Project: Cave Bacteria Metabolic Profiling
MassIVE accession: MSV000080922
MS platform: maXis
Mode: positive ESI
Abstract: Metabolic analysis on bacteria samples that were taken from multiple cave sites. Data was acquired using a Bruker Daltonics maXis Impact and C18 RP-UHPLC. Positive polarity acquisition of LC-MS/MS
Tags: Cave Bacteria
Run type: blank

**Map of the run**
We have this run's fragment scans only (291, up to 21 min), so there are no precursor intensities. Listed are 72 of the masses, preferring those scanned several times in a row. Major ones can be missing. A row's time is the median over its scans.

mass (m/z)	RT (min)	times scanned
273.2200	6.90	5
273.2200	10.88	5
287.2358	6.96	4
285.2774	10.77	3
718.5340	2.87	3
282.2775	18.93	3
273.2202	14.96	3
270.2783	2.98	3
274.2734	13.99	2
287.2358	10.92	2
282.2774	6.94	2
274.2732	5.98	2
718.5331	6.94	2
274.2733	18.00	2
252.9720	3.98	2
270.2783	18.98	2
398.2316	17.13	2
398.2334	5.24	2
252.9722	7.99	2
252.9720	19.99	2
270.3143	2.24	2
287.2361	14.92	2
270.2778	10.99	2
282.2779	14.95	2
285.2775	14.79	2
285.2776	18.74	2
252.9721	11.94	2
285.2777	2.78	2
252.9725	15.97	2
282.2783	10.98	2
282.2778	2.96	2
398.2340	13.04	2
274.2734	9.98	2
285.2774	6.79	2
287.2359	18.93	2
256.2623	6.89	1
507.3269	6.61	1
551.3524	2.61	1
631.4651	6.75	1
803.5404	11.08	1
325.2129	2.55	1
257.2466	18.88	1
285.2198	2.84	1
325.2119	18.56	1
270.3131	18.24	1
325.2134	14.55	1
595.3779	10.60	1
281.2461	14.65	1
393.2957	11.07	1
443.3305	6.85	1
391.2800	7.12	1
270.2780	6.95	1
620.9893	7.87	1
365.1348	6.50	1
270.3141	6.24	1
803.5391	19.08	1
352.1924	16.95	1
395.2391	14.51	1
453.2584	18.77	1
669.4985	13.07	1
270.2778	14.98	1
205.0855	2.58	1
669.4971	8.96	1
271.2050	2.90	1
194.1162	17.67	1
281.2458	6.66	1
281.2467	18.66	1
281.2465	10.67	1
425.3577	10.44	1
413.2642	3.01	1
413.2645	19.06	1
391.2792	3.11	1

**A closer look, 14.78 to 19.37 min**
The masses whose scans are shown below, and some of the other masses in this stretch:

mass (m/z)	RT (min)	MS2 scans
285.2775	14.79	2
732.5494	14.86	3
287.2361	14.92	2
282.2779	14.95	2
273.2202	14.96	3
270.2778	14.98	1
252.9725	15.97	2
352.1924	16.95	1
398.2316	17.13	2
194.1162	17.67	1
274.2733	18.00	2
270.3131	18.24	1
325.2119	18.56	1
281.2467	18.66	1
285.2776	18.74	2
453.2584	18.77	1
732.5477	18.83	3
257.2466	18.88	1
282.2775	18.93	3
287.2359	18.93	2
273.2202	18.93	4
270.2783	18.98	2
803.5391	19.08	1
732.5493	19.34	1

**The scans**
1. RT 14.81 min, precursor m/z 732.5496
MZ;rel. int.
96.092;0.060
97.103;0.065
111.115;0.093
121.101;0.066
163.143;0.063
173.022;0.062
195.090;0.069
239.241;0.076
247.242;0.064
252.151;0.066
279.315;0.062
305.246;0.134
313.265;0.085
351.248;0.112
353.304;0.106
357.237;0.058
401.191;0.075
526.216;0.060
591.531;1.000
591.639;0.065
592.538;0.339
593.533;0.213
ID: Lipid: PE 35:1 (C40H78NO8P, [M+H]+). Only the total of carbons and double bonds is known.
Fragment ions: 97.103 C7H13+ | 111.115 C8H15+ | 121.101 C9H13+ | 247.242 C18H31+ | 305.246 C20H33O2+ | 353.304 C22H41O3+ | 591.531 C38H71O4+ | 592.538 C34H75NO4P+ | 593.533 C34H74O5P+

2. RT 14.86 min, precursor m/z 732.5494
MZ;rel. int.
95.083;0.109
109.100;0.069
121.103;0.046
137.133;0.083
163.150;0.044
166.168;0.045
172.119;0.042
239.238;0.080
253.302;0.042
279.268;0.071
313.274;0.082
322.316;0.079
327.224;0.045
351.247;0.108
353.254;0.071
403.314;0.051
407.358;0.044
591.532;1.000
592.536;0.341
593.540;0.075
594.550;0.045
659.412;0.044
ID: Fragments are those of a phosphatidylethanolamine. Mass fits PE 35:1, C40H78NO8P, as [M+H]+. Sum composition; the individual chains are not resolved.
Fragment ions: 109.100 C8H13+ | 137.133 C10H17+ | 163.150 C12H19+ | 239.238 C16H31O+ | 279.268 C19H35O+ | 313.274 C19H37O3+ | 591.532 C38H71O4+

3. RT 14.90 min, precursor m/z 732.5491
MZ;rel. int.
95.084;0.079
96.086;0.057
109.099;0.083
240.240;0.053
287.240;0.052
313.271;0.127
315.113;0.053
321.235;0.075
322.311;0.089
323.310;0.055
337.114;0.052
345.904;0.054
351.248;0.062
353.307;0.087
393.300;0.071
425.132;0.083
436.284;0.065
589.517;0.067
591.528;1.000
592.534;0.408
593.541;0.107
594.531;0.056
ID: Tentative composition C40H79NO8P+. (p = 0.84). Likely class: Glycerophospholipids.
Fragment ions: 287.240 C20H31O+ | 313.271 C19H37O3+ | 315.113 C18H20O3P+ | 322.311 C21H40NO+ | 353.307 C22H41O3+ | 393.300 C24H41O4+ | 436.284 C21H43NO6P+

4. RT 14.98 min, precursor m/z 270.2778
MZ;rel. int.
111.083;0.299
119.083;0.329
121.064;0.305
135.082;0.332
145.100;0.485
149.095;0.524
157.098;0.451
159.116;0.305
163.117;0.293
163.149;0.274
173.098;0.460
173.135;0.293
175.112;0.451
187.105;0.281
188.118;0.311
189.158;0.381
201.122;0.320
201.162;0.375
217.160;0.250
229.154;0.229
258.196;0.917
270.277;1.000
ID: Unassigned.

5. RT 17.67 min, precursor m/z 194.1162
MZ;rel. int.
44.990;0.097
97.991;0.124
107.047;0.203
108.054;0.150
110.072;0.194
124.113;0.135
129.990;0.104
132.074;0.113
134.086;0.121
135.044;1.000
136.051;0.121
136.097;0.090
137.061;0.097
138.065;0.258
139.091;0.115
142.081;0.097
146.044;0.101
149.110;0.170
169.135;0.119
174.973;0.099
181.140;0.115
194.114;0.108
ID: Formula candidates: C11H16NO2+ 0.23. Neutral losses: C3H9N to 135.044. Low-mass fragments fit 124.113 C8H14N+.

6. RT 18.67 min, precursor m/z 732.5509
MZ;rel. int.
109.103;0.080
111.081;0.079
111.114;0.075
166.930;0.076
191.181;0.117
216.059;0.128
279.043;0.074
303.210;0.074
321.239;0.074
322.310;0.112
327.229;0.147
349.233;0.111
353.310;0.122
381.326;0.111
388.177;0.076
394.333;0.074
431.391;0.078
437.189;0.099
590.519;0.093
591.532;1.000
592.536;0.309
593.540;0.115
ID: Lipid: PE 35:1 (C40H78NO8P, [M+H]+). Sum composition; the individual chains are not resolved.
Fragment ions: 109.103 C8H13+ | 111.081 C7H11O+ | 191.181 C14H23+ | 321.239 C20H33O3+ | 322.310 C21H40NO+ | 394.333 C24H44NO3+ | 431.391 C29H51O2+ | 591.532 C38H71O4+

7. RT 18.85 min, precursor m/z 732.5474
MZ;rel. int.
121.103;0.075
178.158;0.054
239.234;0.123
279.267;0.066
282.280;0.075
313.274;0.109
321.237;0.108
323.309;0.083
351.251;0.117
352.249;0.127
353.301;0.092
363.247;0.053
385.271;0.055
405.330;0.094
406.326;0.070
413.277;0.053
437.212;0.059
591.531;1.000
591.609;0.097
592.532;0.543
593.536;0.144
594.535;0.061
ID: Probably PE 35:1, C40H78NO8P, as [M+H]+. (p = 0.74).
Fragment ions: 178.158 C12H20N+ | 279.267 C19H35O+ | 282.280 C18H36NO+ | 313.274 C19H37O3+ | 351.251 C21H35O4+ | 352.249 C20H34NO4+ | 592.532 C37H70NO4+

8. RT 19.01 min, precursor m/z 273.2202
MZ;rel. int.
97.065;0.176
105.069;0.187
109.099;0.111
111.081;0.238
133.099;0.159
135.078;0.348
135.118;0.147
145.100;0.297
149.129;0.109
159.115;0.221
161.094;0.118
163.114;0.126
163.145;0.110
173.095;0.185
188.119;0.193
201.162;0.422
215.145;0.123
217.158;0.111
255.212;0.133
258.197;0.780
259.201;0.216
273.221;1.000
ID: Ion formula C19H29O+; adduct and structure open. (p = 0.99).
Fragment ions: 97.065 C6H9O+ | 105.069 C8H9+ | 111.081 C7H11O+ | 135.118 C10H15+ | 145.100 C11H13+ | 173.095 C12H13O+ | 201.162 C15H21+ | 215.145 C15H19O+ | 217.158 C15H21O+ | 255.212 C19H27+ | 273.221 C19H29O+ (precursor)

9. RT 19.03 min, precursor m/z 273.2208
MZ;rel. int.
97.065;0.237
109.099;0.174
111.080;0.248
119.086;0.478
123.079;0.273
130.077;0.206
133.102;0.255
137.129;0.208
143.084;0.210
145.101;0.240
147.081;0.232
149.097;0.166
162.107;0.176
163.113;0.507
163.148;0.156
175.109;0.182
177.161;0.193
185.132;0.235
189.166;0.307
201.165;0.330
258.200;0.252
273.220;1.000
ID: Ion formula C19H29O+; adduct and structure open. (p = 0.99).
Fragment ions: 97.065 C6H9O+ | 111.080 C7H11O+ | 119.086 C9H11+ | 123.079 C8H11O+ | 133.102 C10H13+ | 143.084 C11H11+ | 145.101 C11H13+ | 147.081 C10H11O+ | 149.097 C10H13O+ | 163.113 C11H15O+ | 163.148 C12H19+ | 185.132 C14H17+ | 201.165 C15H21+ | 273.220 C19H29O+ (precursor)

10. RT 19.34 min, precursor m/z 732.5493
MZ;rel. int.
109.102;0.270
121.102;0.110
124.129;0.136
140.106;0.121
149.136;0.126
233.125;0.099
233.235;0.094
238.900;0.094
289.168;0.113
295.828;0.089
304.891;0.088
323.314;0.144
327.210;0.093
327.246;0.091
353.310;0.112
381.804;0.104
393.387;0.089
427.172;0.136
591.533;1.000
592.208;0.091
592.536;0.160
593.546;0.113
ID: phosphatidylethanolamine; PE 35:1; C40H78NO8P; [M+H]+.
Fragment ions: 109.102 C8H13+ | 121.102 C9H13+ | 140.106 C8H14NO+ | 591.533 C38H71O4+

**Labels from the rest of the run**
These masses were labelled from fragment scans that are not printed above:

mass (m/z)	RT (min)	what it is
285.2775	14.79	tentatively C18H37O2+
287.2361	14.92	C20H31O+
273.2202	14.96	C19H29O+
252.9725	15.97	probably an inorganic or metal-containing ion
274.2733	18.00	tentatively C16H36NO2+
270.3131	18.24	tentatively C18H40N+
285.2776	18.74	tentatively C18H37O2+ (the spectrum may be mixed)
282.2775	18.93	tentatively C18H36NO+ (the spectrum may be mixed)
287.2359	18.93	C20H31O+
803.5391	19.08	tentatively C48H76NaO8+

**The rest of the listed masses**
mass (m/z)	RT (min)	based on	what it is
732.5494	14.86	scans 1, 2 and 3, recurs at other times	PE 35:1, C40H78NO8P [M+H]+ (perhaps background, or a peak's tail)
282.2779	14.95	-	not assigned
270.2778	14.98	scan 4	not assigned
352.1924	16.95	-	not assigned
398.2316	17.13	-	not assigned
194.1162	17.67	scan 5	not assigned
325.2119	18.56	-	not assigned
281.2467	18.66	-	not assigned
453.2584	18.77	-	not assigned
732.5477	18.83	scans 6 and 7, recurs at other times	PE 35:1, C40H78NO8P [M+H]+ (perhaps background, or a peak's tail)
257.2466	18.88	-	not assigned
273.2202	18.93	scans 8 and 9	C19H29O+
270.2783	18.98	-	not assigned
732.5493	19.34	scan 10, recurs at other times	PE 35:1, C40H78NO8P [M+H]+ (perhaps background, or a peak's tail)